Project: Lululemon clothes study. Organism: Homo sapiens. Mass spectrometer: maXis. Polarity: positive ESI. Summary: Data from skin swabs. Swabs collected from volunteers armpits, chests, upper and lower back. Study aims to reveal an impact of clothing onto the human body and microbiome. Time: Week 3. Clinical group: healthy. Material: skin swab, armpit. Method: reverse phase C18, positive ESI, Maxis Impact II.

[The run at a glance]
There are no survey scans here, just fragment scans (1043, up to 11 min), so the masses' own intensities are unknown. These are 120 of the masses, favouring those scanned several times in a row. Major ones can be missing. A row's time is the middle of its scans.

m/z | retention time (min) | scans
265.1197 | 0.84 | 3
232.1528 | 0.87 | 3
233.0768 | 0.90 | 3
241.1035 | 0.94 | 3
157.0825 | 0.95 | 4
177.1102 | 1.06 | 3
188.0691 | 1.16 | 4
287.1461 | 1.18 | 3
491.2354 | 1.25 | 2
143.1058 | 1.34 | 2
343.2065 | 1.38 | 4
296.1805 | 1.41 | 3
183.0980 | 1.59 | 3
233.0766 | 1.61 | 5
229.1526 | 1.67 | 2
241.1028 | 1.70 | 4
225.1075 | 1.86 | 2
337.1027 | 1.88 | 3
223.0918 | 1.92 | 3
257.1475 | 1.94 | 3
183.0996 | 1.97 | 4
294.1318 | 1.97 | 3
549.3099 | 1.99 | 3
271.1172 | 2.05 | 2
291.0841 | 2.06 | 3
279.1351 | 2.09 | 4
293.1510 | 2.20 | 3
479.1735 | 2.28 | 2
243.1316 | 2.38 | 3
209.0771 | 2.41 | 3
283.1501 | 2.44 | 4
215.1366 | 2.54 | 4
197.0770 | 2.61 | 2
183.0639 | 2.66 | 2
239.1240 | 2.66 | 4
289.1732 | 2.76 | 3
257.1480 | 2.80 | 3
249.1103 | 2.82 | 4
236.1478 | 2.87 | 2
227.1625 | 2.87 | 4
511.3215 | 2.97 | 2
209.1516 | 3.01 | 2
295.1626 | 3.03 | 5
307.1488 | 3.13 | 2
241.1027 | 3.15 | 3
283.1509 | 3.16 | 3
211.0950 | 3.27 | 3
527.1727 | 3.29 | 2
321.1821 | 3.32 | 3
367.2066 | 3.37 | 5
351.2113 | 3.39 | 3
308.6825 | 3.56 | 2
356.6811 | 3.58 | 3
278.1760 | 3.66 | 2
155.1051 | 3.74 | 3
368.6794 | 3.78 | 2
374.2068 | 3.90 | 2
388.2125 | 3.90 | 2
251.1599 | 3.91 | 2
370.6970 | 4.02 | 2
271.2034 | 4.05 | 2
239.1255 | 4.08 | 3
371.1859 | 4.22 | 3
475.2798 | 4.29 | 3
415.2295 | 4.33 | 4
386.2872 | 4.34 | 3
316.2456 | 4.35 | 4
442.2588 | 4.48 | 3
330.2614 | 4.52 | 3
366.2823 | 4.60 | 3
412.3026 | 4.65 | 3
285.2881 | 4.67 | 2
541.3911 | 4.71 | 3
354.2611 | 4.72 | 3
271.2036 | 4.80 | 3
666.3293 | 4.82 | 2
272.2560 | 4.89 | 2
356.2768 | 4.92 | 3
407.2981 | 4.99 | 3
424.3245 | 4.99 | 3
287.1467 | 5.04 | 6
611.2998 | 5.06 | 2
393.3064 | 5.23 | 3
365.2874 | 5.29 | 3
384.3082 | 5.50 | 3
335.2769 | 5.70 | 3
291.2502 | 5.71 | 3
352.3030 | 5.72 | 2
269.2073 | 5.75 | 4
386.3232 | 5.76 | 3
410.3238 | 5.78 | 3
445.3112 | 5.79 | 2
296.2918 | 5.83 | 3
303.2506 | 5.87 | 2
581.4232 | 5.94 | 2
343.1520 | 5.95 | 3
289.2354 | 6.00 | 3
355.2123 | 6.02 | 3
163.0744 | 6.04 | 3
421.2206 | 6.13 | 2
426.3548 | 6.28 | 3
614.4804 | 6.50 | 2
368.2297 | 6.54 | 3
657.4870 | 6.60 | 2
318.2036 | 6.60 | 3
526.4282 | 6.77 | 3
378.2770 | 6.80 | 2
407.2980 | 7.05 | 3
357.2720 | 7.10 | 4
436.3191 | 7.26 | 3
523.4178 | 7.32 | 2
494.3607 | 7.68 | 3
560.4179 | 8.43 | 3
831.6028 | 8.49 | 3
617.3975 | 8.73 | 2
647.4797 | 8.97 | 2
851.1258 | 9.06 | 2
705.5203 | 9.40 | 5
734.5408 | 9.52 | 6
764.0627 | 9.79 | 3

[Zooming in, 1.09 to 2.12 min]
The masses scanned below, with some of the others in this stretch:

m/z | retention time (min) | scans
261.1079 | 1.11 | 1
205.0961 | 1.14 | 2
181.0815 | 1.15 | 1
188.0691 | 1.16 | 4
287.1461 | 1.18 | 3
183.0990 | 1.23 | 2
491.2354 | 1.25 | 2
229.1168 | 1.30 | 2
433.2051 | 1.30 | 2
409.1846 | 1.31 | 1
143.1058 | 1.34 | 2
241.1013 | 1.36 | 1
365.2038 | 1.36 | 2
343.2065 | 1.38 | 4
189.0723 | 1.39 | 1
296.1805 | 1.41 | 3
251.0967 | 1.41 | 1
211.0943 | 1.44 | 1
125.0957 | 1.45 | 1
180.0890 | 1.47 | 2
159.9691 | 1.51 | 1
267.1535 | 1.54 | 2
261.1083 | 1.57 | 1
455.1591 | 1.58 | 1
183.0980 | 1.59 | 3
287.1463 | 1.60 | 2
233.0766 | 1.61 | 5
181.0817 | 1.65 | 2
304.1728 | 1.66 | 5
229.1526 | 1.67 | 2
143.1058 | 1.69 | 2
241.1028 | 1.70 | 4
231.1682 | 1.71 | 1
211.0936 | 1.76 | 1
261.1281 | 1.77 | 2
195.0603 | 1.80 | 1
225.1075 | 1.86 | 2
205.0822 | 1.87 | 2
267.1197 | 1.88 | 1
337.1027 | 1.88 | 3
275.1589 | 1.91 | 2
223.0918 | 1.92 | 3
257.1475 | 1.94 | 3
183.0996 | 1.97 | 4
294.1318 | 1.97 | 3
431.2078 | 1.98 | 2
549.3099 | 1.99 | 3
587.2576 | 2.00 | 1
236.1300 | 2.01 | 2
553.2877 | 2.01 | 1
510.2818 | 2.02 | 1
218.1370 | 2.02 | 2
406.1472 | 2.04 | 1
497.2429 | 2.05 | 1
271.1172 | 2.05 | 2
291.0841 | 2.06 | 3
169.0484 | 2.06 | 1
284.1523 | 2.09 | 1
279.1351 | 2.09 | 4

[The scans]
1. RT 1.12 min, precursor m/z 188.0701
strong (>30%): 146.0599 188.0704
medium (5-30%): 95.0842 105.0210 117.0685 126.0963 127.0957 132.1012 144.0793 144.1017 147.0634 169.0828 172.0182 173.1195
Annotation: The ion is C11H10NO2+.

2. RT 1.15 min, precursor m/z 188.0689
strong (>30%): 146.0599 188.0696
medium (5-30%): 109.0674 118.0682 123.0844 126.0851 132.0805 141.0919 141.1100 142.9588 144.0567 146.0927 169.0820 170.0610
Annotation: Ion formula probably C11H10NO2+.

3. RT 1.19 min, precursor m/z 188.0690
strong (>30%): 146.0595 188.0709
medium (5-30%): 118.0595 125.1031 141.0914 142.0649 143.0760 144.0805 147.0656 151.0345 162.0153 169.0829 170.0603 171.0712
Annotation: The ion is C11H10NO2+.

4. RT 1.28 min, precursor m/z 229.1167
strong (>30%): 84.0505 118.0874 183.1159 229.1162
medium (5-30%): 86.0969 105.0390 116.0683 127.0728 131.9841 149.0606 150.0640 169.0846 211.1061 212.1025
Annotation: Ion formula probably C10H17N2O4+. A better scan would help confirm this.

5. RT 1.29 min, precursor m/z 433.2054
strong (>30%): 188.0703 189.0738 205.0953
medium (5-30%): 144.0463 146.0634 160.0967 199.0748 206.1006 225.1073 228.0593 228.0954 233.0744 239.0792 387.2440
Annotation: Likely formula C21H28N4O6 ([M+H]+, ion C21H29N4O6+). A better scan would help confirm this.
Annotated peaks: 144.0463 C9H6NO+ | 160.0967 C7H14NO3+ | 188.0703 C11H10NO2+ | 199.0748 C13H11O2+ | 225.1073 C7H17N2O6+ | 228.0593 C8H10N3O5+ | 228.0954 C9H14N3O4+ | 233.0744 C8H13N2O6+

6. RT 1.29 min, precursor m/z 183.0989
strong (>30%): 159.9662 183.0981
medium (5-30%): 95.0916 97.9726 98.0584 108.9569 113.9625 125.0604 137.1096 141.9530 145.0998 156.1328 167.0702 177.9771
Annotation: Reads as inorganic or metal-containing ion. A better scan would help confirm this.

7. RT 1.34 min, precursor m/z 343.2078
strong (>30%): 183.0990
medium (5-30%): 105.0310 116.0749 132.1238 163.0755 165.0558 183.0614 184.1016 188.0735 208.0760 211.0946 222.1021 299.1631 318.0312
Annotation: The ion is C16H32NaO6+. A better scan would help confirm this.
Annotated peaks: 163.0755 C10H11O2+ | 183.0614 C7H12NaO4+ | 183.0990 C8H16NaO3+ | 211.0946 C9H16NaO4+

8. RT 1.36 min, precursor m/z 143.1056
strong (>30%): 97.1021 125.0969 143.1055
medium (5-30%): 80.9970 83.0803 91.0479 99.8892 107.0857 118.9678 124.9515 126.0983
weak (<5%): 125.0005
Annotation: Likely formula C8H14O2 ([M+H]+, ion C8H15O2+). A better scan would help confirm this.
Annotated peaks: 97.1021 C7H13+ (CH2O2 lost) | 107.0857 C8H11+ (2 H2O lost) | 125.0969 C8H13O+ (H2O lost) | 143.1055 precursor
Chance of each structure for C8H14O2 [M+H]+: CCCC1CCCC(=O)O1 0.29 | 4,5,6-trimethyloxan-2-one, CC1CC(=O)OC(C)C1C 0.05 | 4-(2-methylpropyl)oxolan-2-one, CC(C)CC1COC(=O)C1 0.05 | gamma-Octanolactone, CCCCC1CCC(=O)O1 0.04 | not listed 0.57

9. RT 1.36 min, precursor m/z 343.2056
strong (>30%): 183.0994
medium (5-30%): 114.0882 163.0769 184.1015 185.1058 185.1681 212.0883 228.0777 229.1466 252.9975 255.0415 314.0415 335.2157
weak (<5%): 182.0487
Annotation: Ion formula probably C16H32NaO6+. A better scan would help confirm this.
Annotated peaks: 163.0769 C10H11O2+ | 183.0994 C8H16NaO3+

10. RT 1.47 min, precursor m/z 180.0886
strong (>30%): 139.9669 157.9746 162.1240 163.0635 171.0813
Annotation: Ion formula probably C7H10N5O+. Much of the strong signal is not assigned to this ion.

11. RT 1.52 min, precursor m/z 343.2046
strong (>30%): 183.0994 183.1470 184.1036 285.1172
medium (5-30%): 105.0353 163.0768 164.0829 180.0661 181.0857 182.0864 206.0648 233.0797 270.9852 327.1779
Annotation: Ion formula probably C16H32NaO6+. A better scan would help confirm this. Much of the strong signal is not assigned to this ion.

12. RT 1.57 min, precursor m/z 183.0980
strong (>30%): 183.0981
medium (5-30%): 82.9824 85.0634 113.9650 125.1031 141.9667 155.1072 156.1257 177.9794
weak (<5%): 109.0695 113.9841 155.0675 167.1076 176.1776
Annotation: Ion formula probably C8H16NaO3+. A better scan would help confirm this.

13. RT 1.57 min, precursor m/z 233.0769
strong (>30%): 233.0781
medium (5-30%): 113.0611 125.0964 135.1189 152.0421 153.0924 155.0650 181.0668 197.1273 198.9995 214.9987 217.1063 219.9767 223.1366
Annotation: Ion formula probably C11H14NaO4+. Another ion of the same compound would help confirm this.

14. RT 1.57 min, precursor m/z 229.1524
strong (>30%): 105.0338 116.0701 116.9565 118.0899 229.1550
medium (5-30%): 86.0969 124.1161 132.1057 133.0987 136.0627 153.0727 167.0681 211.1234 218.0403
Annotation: Ion formula probably C11H21N2O3+. A better scan would help confirm this.

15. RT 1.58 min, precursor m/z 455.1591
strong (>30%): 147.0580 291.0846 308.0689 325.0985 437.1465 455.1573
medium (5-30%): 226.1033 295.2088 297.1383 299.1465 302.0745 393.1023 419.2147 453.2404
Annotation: Precursor loses H2O to 437.1465. Formula candidates: C22H28N2NaO5S+ 0.09.

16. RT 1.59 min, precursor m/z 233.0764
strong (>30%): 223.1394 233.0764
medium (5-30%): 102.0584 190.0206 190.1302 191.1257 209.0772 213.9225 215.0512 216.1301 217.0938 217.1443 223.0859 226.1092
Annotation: Ion formula probably C11H14NaO4+. Another ion of the same compound would help confirm this. Much of the strong signal is not assigned to this ion.

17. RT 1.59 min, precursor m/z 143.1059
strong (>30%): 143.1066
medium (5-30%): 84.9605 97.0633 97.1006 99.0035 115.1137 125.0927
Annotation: Likely formula C8H14O2 ([M+H]+, ion C8H15O2+).
Annotated peaks: 97.0633 C6H9O+ (C2H6O lost) | 97.1006 C7H13+ (CH2O2 lost) | 115.1137 C7H15O+ (CO lost) | 143.1066 precursor
Chance of each structure for C8H14O2 [M+H]+: ethyl 2-hexenoate, CCCC=CC(=O)OCC 0.43 | Cyclohexylacetic acid, O=C(O)CC1CCCCC1 0.06 | Ethyl 5-hexenoate, C=CCCCC(=O)OCC 0.06 | not listed 0.45

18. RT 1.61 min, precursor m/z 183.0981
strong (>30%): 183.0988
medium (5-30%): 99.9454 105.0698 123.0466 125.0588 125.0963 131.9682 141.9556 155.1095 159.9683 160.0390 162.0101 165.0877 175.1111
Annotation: Ion formula probably C8H16NaO3+. A better scan would help confirm this.

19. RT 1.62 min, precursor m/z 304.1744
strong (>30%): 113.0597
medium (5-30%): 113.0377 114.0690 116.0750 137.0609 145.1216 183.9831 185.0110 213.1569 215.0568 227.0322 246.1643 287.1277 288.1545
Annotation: Formula candidates: C14H26NO6+ 0.27.

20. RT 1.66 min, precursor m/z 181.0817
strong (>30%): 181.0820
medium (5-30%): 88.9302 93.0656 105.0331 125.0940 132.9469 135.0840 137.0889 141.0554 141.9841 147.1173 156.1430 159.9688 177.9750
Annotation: Ion formula probably C8H14NaO3+. Another ion of the same compound would help confirm this.

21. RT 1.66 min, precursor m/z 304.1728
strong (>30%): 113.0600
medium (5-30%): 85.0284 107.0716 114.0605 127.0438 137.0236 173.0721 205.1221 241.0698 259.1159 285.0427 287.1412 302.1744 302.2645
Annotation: Ion formula probably C14H26NO6+. The call may need more than this one scan.
Annotated peaks: 85.0284 C4H5O2+ | 107.0716 C4H11O3+ | 113.0600 C6H9O2+ | 137.0236 C7H5O3+ | 205.1221 C13H17O2+ | 259.1159 C12H19O6+ (C2H7N lost)

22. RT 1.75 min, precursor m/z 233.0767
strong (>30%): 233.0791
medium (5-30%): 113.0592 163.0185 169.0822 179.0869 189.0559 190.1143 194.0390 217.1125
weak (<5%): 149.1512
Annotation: Ion formula probably C11H14NaO4+. Another ion of the same compound would help confirm this.

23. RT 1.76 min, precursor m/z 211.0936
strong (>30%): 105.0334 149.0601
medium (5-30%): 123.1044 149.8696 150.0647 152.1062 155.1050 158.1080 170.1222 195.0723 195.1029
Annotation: Tentatively 2-(2-Hydroxyethoxy)ethyl benzoate, O=C(OCCOCCO)c1ccccc1 (C11H14O4, [M+H]+). Class: Benzene and substituted derivatives. A better scan would help confirm this.
Annotated peaks: 105.0334 C7H5O+ | 149.0601 C9H9O2+ (C2H6O2 lost) | 155.1050 C9H15O2+ (C2O2 lost)
Chance of each structure for C11H14O4 [M+H]+: 2-(2-Hydroxyethoxy)ethyl benzoate, O=C(OCCOCCO)c1ccccc1 0.65 | not listed 0.35

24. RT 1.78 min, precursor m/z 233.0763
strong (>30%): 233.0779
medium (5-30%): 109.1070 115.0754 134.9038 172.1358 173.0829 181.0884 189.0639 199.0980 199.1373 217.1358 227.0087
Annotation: Ion formula probably C11H14NaO4+. Another ion of the same compound would help confirm this.

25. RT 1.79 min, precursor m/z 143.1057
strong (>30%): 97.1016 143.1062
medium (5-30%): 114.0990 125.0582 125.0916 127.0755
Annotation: Likely formula C8H14O2 ([M+H]+, ion C8H15O2+).

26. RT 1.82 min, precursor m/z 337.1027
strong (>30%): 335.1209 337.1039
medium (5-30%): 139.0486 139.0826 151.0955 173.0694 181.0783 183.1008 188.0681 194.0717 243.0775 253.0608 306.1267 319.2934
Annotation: Ion formula probably C18H18NaO5+. Another ion of the same compound would help confirm this.

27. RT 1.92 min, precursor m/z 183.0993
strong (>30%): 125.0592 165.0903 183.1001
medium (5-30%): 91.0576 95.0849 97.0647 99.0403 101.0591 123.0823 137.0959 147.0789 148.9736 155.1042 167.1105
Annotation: Ion formula probably C10H15O3+.
Annotated peaks: 95.0849 C7H11+ (C3H4O3 lost) | 97.0647 C6H9O+ (C4H6O2 lost) | 101.0591 C5H9O2+ (C5H6O lost) | 123.0823 C8H11O+ (C2H4O2 lost) | 125.0592 C7H9O2+ (C3H6O lost) | 137.0959 C9H13O+ (CH2O2 lost) | 147.0789 C10H11O+ (2 H2O lost) | 165.0903 C10H13O2+ (H2O lost) | 183.1001 precursor

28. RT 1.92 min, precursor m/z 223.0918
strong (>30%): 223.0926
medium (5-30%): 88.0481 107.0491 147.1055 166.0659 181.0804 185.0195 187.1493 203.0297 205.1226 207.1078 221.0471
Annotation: Ion formula probably C10H16NaO4+. A better scan would help confirm this.

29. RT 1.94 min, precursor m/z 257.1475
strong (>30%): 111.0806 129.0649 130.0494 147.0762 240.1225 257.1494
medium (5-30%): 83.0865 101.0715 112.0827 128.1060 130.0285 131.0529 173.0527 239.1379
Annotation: Likely formula C12H20N2O4 ([M+H]+, ion C12H21N2O4+). Class: Carboxylic acids and derivatives.
Annotated peaks: 83.0865 C6H11+ | 101.0715 C4H9N2O+ | 111.0806 C7H11O+ | 128.1060 C7H14NO+ | 129.0649 C5H9N2O2+ | 130.0494 C5H8NO3+ | 147.0762 C5H11N2O3+ | 239.1379 C12H19N2O3+ (H2O lost) | 240.1225 C12H18NO4+ (NH3 lost) | 257.1494 precursor
Chance of each structure for C12H20N2O4 [M+H]+: N(2)-[(2E)-3-methylhex-2-enoyl]-glutamine, CCCC(C)=CC(=O)NC(CCC(N)=O)C(=O)O 0.17 | 5-amino-2-(hept-2-enoylamino)-5-oxopentanoic acid, CCCCC=CC(=O)NC(CCC(N)=O)C(=O)O (in silico) 0.06 | not listed 0.77

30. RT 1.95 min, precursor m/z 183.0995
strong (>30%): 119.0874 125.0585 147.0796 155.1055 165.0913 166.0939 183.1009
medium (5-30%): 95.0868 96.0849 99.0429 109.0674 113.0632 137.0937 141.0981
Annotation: Ion formula probably C10H15O3+.

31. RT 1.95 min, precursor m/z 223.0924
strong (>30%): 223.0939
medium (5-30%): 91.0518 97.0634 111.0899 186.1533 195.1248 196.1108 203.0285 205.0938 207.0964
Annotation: Ion formula probably C10H16NaO4+. A better scan would help confirm this.

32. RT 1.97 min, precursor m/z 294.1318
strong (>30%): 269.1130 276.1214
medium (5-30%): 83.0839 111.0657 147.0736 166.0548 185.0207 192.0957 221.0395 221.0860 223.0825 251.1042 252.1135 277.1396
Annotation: Ion formula probably C15H20NO5+. A better scan would help confirm this.
Annotated peaks: 83.0839 C6H11+ | 276.1214 C15H18NO4+ (H2O lost)

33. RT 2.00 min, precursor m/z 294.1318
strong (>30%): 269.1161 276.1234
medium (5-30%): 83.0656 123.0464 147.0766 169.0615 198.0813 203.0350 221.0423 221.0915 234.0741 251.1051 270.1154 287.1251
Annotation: Ion formula probably C15H20NO5+. A better scan would help confirm this. Much of the strong signal is not assigned to this ion.

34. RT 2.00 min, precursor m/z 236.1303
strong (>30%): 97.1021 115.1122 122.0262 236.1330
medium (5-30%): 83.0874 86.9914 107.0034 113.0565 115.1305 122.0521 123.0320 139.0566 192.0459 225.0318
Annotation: Likely formula C10H21NO3S ([M+H]+, ion C10H22NO3S+). Class: Carboxylic acids and derivatives. A better scan would help confirm this.
Annotated peaks: 83.0874 C6H11+ | 86.9914 C3H3OS+ | 97.1021 C7H13+ | 115.1122 C7H15O+ | 122.0262 C3H8NO2S+ | 139.0566 C8H11S+ | 236.1330 precursor
Chance of each structure for C10H21NO3S [M+H]+: S-(1-hydroxy-3-methylhexan-3-yl)-cysteine, CCCC(C)(CCO)SCC(N)C(=O)O 0.37 | not listed 0.63

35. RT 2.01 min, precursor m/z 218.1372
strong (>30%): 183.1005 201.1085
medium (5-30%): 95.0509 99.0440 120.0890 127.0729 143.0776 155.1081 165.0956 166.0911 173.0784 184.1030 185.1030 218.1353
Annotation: The ion is C10H20NO4+. A better scan would help confirm this.

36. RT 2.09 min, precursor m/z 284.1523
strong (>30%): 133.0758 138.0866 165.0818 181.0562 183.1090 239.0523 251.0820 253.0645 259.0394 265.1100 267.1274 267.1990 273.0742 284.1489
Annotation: Precursor loses NH3 to 267.1274.

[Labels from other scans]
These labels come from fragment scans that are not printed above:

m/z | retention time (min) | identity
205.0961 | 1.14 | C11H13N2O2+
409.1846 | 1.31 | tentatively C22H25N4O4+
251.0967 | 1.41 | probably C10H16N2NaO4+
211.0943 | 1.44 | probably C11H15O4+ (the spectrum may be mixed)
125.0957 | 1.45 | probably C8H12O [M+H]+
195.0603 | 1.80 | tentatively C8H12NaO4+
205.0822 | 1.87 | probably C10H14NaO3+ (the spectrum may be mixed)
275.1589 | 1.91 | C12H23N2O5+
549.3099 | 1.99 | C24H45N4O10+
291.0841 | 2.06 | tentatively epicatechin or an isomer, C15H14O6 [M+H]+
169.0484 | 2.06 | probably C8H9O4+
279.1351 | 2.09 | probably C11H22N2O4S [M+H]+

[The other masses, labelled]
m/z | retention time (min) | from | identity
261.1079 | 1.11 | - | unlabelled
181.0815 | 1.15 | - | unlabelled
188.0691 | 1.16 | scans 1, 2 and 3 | probably C11H10NO2+
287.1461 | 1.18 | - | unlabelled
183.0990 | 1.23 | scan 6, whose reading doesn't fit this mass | unlabelled
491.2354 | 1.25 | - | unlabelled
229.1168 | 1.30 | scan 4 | tentatively C10H17N2O4+
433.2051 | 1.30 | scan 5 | probably C21H28N4O6 [M+H]+
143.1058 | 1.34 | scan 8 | probably C8H14O2 [M+H]+
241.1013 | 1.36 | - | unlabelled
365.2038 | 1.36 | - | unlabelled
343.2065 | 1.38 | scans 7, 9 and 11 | probably C16H32NaO6+
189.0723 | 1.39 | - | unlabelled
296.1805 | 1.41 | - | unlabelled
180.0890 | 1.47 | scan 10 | tentatively C7H10N5O+ (the spectrum may be mixed)
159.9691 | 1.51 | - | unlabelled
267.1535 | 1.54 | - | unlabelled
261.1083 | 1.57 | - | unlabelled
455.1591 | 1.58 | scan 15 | unlabelled
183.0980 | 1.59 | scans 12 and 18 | tentatively C8H16NaO3+
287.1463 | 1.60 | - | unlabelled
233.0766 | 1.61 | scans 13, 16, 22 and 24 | tentatively C11H14NaO4+
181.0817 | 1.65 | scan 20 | tentatively C8H14NaO3+
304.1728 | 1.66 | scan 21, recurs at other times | tentatively C14H26NO6+ (perhaps background, or a peak's tail)
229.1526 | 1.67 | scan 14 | tentatively C11H21N2O3+
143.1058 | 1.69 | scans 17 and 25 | probably C8H14O2 [M+H]+
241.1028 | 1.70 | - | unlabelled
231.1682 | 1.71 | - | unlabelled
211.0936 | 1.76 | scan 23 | tentatively 2-(2-Hydroxyethoxy)ethyl benzoate, C11H14O4 [M+H]+, usually a lab contaminant
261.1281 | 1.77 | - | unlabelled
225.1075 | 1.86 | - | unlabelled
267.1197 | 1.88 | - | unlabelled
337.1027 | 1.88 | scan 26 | tentatively C18H18NaO5+
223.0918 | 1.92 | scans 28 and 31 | tentatively C10H16NaO4+
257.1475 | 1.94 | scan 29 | probably C12H20N2O4 [M+H]+
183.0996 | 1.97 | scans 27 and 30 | tentatively C10H15O3+
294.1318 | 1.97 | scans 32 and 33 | tentatively C15H20NO5+
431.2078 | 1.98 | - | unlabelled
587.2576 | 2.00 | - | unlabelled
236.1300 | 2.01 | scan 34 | probably C10H21NO3S [M+H]+
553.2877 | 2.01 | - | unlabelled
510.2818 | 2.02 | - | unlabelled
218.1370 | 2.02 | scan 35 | probably C10H20NO4+
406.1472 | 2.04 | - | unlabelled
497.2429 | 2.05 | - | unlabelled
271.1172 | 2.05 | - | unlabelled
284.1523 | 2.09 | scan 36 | unlabelled